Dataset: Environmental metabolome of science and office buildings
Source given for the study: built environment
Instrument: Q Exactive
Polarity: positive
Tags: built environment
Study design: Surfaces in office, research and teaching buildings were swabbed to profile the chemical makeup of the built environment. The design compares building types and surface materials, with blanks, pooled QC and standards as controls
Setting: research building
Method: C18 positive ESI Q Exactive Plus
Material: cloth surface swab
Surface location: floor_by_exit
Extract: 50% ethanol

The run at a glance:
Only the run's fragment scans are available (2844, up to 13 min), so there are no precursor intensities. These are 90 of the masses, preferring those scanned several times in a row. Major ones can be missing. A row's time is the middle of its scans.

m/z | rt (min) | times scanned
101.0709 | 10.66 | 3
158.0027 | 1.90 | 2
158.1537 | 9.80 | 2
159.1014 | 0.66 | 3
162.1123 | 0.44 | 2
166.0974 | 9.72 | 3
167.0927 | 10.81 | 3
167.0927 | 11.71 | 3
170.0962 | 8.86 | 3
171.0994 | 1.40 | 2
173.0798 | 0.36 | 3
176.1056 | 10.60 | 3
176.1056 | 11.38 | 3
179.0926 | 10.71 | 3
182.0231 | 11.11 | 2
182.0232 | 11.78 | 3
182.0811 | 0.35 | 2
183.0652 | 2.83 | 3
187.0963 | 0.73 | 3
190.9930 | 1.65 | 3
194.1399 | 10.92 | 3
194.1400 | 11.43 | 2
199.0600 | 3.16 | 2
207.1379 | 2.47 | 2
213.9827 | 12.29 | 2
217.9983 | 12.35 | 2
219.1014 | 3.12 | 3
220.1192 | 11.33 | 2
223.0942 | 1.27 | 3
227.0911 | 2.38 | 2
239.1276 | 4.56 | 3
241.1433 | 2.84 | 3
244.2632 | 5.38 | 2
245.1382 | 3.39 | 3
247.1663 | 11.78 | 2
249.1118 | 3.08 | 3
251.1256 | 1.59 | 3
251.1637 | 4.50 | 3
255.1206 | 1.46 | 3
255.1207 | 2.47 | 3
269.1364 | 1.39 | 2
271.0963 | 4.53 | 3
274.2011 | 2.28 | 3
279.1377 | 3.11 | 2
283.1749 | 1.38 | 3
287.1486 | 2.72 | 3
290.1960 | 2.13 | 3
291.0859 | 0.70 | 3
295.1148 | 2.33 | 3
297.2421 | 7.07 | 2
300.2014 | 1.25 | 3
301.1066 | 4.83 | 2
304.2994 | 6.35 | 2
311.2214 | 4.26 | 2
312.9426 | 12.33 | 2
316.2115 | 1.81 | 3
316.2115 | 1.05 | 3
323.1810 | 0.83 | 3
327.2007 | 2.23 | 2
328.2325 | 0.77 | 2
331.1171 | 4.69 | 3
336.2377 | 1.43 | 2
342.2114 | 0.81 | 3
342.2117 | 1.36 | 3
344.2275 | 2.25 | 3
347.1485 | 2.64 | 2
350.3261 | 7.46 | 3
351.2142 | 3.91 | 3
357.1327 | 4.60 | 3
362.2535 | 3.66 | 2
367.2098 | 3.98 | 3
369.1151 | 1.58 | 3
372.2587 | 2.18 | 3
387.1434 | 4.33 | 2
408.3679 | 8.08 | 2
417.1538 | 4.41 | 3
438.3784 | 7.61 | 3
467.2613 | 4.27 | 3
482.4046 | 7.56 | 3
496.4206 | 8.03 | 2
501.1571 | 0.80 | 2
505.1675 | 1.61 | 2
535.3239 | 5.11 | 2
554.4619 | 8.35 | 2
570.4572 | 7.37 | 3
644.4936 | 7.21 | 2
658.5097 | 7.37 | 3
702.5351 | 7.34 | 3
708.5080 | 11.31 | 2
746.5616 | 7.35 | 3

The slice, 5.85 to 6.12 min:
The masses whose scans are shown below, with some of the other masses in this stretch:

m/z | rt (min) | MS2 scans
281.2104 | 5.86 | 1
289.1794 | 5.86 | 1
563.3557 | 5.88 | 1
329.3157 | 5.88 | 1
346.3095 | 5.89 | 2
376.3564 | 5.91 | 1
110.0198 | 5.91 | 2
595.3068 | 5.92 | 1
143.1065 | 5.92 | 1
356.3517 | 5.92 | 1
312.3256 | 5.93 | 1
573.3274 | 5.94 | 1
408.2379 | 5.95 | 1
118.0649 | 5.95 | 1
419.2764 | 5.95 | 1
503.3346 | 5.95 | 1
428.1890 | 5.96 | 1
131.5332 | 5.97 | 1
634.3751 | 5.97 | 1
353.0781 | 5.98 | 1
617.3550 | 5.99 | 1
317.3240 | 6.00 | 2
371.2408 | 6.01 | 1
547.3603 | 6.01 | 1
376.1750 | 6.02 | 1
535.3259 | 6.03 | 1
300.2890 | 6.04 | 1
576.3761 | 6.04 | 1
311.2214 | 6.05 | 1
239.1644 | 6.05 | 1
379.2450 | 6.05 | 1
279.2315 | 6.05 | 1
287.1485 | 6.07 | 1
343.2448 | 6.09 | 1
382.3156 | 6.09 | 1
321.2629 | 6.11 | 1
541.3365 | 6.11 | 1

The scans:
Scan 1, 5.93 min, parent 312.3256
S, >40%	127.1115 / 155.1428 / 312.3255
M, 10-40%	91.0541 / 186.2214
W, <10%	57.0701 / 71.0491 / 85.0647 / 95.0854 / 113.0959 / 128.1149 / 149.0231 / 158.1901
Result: The ion is C20H42NO+.
Fragment ions:
57.0701 C4H9+
71.0491 C4H7O+
85.0647 C5H9O+
127.1115 C8H15O+
155.1428 C10H19O+
158.1901 C10H24N+
186.2214 C12H28N+
312.3255 C20H42NO+ precursor

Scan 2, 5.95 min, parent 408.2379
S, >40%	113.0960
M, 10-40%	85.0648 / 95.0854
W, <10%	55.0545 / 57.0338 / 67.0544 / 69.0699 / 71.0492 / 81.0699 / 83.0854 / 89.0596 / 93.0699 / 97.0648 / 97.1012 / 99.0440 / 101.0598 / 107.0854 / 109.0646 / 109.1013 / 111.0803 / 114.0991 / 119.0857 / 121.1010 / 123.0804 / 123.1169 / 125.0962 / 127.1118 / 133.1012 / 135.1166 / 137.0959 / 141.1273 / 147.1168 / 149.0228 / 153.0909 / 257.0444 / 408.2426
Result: Tentative composition C22H34NO6+.
Fragment ions:
57.0338 C3H5O+
69.0699 C5H9+
71.0492 C4H7O+
81.0699 C6H9+
83.0854 C6H11+
85.0648 C5H9O+
93.0699 C7H9+
95.0854 C7H11+
97.0648 C6H9O+
97.1012 C7H13+
99.0440 C5H7O2+
107.0854 C8H11+
109.0646 C7H9O+
109.1013 C8H13+
113.0960 C7H13O+
119.0857 C9H11+
121.1010 C9H13+
123.0804 C8H11O+
123.1169 C9H15+
125.0962 C8H13O+
127.1118 C8H15O+
133.1012 C10H13+
135.1166 C10H15+
137.0959 C9H13O+
141.1273 C9H17O+
149.0228 C8H5O3+

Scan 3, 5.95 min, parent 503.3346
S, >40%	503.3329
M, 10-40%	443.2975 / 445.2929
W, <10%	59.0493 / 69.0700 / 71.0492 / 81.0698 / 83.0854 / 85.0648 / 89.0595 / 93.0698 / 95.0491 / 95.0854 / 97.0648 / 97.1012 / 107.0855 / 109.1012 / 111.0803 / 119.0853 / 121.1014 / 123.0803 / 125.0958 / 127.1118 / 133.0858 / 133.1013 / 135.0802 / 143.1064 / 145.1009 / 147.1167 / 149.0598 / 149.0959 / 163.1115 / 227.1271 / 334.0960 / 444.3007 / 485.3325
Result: By mass alone: 163.1115 C11H15O+, 149.0959 C10H13O+, 147.1167 C11H15+, 145.1009 C11H13+, 143.1064 C8H15O2+, 135.0802 C9H11O+, 133.1013 C10H13+, 133.0858 C6H13O3+, 127.1118 C8H15O+, 125.0958 C8H13O+, 123.0803 C8H11O+, 121.1014 C9H13+, 119.0853 C9H11+, 111.0803 C7H11O+, 109.1012 C8H13+, 107.0855 C8H11+, 97.1012 C7H13+, 97.0648 C6H9O+, 95.0854 C7H11+, 95.0491 C6H7O+, 93.0698 C7H9+, 89.0595 C4H9O2+, 85.0648 C5H9O+, 83.0854 C6H11+, 81.0698 C6H9+, 71.0492 C4H7O+, 69.0700 C5H9+, 59.0493 C3H7O+. Possible markers: 89.0595 (polyethylene glycol unit). No confident formula. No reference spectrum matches.

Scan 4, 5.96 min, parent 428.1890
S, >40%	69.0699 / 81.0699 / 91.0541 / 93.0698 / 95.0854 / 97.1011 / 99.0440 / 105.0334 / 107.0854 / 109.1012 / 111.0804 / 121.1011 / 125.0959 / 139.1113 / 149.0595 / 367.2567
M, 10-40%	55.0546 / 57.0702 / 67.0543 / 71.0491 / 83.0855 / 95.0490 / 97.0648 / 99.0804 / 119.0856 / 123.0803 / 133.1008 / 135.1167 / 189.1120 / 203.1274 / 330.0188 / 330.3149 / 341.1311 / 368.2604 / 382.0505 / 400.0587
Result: By mass alone: 139.1113 C9H15O+, 135.1167 C10H15+, 133.1008 C10H13+, 125.0959 C8H13O+, 123.0803 C8H11O+, 121.1011 C9H13+, 119.0856 C9H11+, 111.0804 C7H11O+, 109.1012 C8H13+, 107.0854 C8H11+, 99.0804 C6H11O+, 99.0440 C5H7O2+, 97.1011 C7H13+, 97.0648 C6H9O+, 95.0854 C7H11+, 95.0490 C6H7O+, 93.0698 C7H9+, 91.0541 C7H7+, 83.0855 C6H11+, 81.0699 C6H9+, 71.0491 C4H7O+, 69.0699 C5H9+, 67.0543 C5H7+, 57.0702 C4H9+, 55.0546 C4H7+. Possible markers: 91.0541 (benzyl or tropylium). No confident formula. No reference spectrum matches.

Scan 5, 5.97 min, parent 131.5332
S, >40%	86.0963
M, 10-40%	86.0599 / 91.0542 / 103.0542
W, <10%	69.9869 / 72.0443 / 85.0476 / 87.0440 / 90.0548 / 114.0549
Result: No confident formula. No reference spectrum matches.

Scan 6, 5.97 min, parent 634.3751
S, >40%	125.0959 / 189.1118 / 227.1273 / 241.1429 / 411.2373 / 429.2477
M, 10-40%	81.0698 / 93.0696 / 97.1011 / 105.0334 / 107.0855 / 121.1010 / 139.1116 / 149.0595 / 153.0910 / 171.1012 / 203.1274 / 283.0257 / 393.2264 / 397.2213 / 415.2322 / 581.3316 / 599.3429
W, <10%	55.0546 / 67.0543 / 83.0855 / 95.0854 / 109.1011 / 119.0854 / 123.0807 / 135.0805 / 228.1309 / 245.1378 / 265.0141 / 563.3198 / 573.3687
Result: By mass alone: 171.1012 C9H15O3+, 153.0910 C9H13O2+, 139.1116 C9H15O+, 135.0805 C9H11O+, 125.0959 C8H13O+, 123.0807 C8H11O+, 121.1010 C9H13+, 119.0854 C9H11+, 109.1011 C8H13+, 107.0855 C8H11+, 97.1011 C7H13+, 95.0854 C7H11+, 93.0696 C7H9+, 83.0855 C6H11+, 81.0698 C6H9+, 67.0543 C5H7+, 55.0546 C4H7+. No confident formula. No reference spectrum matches.

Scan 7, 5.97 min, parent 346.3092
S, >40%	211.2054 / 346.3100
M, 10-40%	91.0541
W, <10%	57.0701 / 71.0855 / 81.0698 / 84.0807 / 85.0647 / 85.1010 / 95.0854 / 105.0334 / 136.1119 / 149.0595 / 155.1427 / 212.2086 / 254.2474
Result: Ion C23H40NO+, likely [M]+ of C23H40NO; structure open.
Structure candidates for C23H40NO [M]+, most likely first:
CCCCCCCCCC(=O)CCCC[N+](C)(C)Cc1ccccc1 (in silico): 0.19
something else: 0.81
Fragment ions:
57.0701 C4H9+
71.0855 C5H11+
81.0698 C6H9+
84.0807 C5H10N+
85.1010 C6H13+
91.0541 C7H7+
95.0854 C7H11+
105.0334 C7H5O+
136.1119 C9H14N+
155.1427 C10H19O+
211.2054 C14H27O+
254.2474 C16H32NO+ (C7H8 lost)
346.3100 C23H40NO+ precursor

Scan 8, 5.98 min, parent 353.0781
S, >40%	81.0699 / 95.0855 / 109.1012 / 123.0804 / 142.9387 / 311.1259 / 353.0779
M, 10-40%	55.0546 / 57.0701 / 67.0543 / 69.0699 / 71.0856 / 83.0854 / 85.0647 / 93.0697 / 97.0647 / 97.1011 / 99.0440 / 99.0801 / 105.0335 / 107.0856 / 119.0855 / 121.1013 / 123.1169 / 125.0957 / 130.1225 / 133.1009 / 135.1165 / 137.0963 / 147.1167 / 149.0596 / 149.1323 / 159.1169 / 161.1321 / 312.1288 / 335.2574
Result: Ion C18H18KO5+, likely [M+K]+ of C18H18O5; structure open. This scan alone may not settle the call.
Fragment ions:
55.0546 C4H7+
57.0701 C4H9+
67.0543 C5H7+
69.0699 C5H9+
71.0856 C5H11+
81.0699 C6H9+
83.0854 C6H11+
85.0647 C5H9O+
93.0697 C7H9+
95.0855 C7H11+
97.0647 C6H9O+
97.1011 C7H13+
99.0440 C5H7O2+
99.0801 C6H11O+
105.0335 C7H5O+
107.0856 C8H11+
109.1012 C8H13+
119.0855 C9H11+
121.1013 C9H13+
123.0804 C8H11O+
125.0957 C8H13O+
133.1009 C10H13+
135.1165 C10H15+
137.0963 C9H13O+
147.1167 C11H15+
149.0596 C9H9O2+
159.1169 C12H15+
353.0779 C18H18KO5+ precursor

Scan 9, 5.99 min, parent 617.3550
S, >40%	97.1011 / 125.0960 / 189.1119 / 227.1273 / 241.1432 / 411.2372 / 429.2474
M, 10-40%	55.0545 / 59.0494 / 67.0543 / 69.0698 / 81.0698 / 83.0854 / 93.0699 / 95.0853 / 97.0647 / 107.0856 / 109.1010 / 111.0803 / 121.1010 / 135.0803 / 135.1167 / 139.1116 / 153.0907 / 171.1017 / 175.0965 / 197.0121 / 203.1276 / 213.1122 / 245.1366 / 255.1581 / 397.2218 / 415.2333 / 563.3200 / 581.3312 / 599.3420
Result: Tentative composition C31H53O12+.
Fragment ions:
55.0545 C4H7+
59.0494 C3H7O+
67.0543 C5H7+
69.0698 C5H9+
81.0698 C6H9+
83.0854 C6H11+
93.0699 C7H9+
95.0853 C7H11+
97.0647 C6H9O+
97.1011 C7H13+
107.0856 C8H11+
109.1010 C8H13+
111.0803 C7H11O+
121.1010 C9H13+
125.0960 C8H13O+
135.0803 C9H11O+
135.1167 C10H15+
139.1116 C9H15O+
153.0907 C9H13O2+
171.1017 C9H15O3+
175.0965 C8H15O4+
189.1119 C9H17O4+
203.1276 C10H19O4+
213.1122 C11H17O4+
227.1273 C12H19O4+
241.1432 C13H21O4+
255.1581 C14H23O4+
397.2218 C21H33O7+
411.2372 C22H35O7+
415.2333 C21H35O8+
429.2474 C22H37O8+
563.3200 C31H47O9+ (3 H2O lost)
581.3312 C31H49O10+ (2 H2O lost)
599.3420 C31H51O11+ (H2O lost)

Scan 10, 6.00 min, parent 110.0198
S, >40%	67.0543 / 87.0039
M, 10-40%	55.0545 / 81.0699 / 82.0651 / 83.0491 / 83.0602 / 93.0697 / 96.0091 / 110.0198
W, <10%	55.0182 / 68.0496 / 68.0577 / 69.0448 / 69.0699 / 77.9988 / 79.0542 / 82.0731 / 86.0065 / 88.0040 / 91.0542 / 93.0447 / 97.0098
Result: No confident formula. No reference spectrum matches.

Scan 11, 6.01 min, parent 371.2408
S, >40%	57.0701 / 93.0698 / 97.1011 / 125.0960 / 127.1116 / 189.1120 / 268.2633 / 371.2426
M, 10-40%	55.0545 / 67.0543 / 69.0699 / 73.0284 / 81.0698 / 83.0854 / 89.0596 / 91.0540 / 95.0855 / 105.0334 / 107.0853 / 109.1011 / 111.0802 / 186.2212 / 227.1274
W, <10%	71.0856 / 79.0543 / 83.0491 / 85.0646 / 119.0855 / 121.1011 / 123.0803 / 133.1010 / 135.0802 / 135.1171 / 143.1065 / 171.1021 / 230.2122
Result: Tentative composition C20H35O6+.
Fragment ions:
55.0545 C4H7+
57.0701 C4H9+
67.0543 C5H7+
69.0699 C5H9+
71.0856 C5H11+
73.0284 C3H5O2+
79.0543 C6H7+
81.0698 C6H9+
83.0491 C5H7O+
83.0854 C6H11+
85.0646 C5H9O+
89.0596 C4H9O2+
91.0540 C7H7+
93.0698 C7H9+
95.0855 C7H11+
97.1011 C7H13+
105.0334 C7H5O+
107.0853 C8H11+
109.1011 C8H13+
111.0802 C7H11O+
119.0855 C9H11+
121.1011 C9H13+
123.0803 C8H11O+
125.0960 C8H13O+
127.1116 C8H15O+
133.1010 C10H13+
135.0802 C9H11O+
135.1171 C10H15+
143.1065 C8H15O2+
171.1021 C9H15O3+
189.1120 C9H17O4+
227.1274 C12H19O4+
371.2426 C20H35O6+ precursor

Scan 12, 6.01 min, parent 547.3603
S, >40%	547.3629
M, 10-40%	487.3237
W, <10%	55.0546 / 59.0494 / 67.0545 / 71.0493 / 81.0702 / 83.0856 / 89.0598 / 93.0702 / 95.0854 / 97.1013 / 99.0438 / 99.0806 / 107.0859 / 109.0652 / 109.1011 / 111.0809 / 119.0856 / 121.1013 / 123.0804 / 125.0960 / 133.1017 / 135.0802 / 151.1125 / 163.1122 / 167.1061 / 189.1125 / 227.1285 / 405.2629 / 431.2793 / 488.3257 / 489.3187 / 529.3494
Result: The ion is C30H52NaO7+. This scan alone may not settle the call.

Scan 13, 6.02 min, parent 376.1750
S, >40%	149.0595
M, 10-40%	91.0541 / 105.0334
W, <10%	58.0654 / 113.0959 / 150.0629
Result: [M+NH4]+ of C20H22O6, probably Triethylene glycol dibenzoate, O=C(OCCOCCOCCOC(=O)c1ccccc1)c1ccccc1. Likely class: Benzene and substituted derivatives.
Structure candidates for C20H22O6 [M+NH4]+, most likely first:
Triethylene glycol dibenzoate, O=C(OCCOCCOCCOC(=O)c1ccccc1)c1ccccc1: 0.82
something else: 0.18
Fragment ions:
91.0541 C7H7+
105.0334 C7H5O+ benzoyl
113.0959 C7H13O+
149.0595 C9H9O2+ (*CCOC(=O)c1ccccc1)

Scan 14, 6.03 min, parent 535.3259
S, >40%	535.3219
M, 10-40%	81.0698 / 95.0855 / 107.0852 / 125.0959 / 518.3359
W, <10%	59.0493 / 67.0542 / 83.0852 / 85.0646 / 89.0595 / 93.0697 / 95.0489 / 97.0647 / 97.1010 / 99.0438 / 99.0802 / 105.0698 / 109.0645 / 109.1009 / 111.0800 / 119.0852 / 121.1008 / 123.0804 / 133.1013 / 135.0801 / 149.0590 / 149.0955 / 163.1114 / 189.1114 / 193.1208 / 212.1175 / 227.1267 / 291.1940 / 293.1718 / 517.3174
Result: By mass alone: 163.1114 C11H15O+, 149.0955 C10H13O+, 135.0801 C9H11O+, 133.1013 C10H13+, 125.0959 C8H13O+, 123.0804 C8H11O+, 121.1008 C9H13+, 119.0852 C9H11+, 111.0800 C7H11O+, 109.1009 C8H13+, 109.0645 C7H9O+, 107.0852 C8H11+, 105.0698 C8H9+, 99.0802 C6H11O+, 99.0438 C5H7O2+, 97.1010 C7H13+, 97.0647 C6H9O+, 95.0855 C7H11+, 95.0489 C6H7O+, 93.0697 C7H9+, 89.0595 C4H9O2+, 85.0646 C5H9O+, 83.0852 C6H11+, 81.0698 C6H9+, 67.0542 C5H7+, 59.0493 C3H7O+. Possible markers: 89.0595 (polyethylene glycol unit). No confident formula. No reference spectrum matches.

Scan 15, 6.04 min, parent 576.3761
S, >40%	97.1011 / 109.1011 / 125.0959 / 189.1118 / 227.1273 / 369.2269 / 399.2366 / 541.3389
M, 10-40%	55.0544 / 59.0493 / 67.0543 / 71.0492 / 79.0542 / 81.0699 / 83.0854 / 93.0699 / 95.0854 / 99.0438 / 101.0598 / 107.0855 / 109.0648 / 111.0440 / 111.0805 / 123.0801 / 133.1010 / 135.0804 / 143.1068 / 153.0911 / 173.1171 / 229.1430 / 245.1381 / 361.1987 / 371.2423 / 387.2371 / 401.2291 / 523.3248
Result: Tentative composition C29H54NO10+.
Fragment ions:
55.0544 C4H7+
59.0493 C3H7O+
67.0543 C5H7+
71.0492 C4H7O+
79.0542 C6H7+
81.0699 C6H9+
83.0854 C6H11+
93.0699 C7H9+
95.0854 C7H11+
97.1011 C7H13+
99.0438 C5H7O2+
101.0598 C5H9O2+
107.0855 C8H11+
109.0648 C7H9O+
109.1011 C8H13+
111.0440 C6H7O2+
111.0805 C7H11O+
123.0801 C8H11O+
125.0959 C8H13O+
133.1010 C10H13+
135.0804 C9H11O+
143.1068 C8H15O2+
153.0911 C9H13O2+
173.1171 C9H17O3+
189.1118 C9H17O4+
227.1273 C12H19O4+
229.1430 C12H21O4+
245.1381 C12H21O5+
369.2269 C20H33O6+
371.2423 C20H35O6+
387.2371 C20H35O7+
399.2366 C21H35O7+
523.3248 C29H47O8+ (2 H2O + NH3 lost)

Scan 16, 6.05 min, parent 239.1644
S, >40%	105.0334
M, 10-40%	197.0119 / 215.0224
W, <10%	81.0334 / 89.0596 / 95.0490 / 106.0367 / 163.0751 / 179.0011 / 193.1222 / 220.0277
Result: Ion C14H23O3+, likely [M+H]+ of C14H22O3; structure open.
Structure candidates for C14H22O3 [M+H]+, most likely first:
CCOC(=O)CCCCCCCc1ccco1 (in silico): 0.13
something else: 0.87
Fragment ions:
81.0334 C5H5O+
95.0490 C6H7O+
105.0334 C7H5O+
193.1222 C12H17O2+ (C2H6O lost)

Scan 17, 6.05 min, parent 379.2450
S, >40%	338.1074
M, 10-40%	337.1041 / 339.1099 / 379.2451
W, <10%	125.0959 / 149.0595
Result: Tentative composition C20H36NaO5+. This ion alone may not settle the call. Some main peaks are unassigned, so the spectrum may be mixed.

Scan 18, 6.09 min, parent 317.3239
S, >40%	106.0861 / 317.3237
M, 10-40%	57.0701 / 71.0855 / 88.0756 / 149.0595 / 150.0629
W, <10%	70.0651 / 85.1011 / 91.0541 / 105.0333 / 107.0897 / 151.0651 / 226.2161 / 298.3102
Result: Tentative composition C19H42NO2+. What was isolated is the M+1 isotope of that ion.

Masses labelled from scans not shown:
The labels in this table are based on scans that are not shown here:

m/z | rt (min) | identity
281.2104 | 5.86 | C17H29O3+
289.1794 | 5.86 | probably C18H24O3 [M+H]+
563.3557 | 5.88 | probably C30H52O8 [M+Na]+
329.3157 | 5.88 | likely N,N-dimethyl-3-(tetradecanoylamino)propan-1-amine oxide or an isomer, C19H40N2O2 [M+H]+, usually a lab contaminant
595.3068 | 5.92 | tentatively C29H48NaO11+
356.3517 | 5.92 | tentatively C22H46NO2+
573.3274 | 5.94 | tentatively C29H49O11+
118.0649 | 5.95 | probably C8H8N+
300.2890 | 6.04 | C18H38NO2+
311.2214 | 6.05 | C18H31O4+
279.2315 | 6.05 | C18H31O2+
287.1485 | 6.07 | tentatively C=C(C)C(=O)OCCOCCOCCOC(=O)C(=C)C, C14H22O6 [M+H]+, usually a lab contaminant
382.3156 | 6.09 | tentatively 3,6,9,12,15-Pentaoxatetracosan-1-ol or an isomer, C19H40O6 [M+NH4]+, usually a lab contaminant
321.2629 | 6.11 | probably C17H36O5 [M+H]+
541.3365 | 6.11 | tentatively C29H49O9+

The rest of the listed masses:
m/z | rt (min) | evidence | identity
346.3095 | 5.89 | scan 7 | probably C23H40NO [M]+
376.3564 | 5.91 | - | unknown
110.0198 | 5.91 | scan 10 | unknown
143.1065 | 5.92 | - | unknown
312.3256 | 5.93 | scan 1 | C20H42NO+
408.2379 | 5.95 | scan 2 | tentatively C22H34NO6+
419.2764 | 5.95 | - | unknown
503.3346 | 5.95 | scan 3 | unknown
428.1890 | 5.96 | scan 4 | unknown
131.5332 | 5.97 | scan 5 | unknown
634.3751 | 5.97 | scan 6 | unknown
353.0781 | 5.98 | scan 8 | probably C18H18O5 [M+K]+
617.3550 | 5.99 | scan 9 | tentatively C31H53O12+
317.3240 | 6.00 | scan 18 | perhaps an isotope peak of C19H42NO2+
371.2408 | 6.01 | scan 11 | tentatively C20H35O6+
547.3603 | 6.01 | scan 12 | probably C30H52NaO7+
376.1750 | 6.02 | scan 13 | likely Triethylene glycol dibenzoate, C20H22O6 [M+NH4]+, usually a lab contaminant
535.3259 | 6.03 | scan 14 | unknown
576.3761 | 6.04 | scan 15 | tentatively C29H54NO10+
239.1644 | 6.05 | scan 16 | probably C14H22O3 [M+H]+
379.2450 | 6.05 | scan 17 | tentatively C20H36NaO5+ (the spectrum may be mixed)
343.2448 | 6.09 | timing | probably [M+Na]+ of the molecule that gives 321.2629 (C17H36O5)

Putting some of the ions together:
- At 6.11 min, 2 masses probably come from one molecule, C17H36O5: 321.2629 [M+H]+ and 343.2448 [M+Na]+.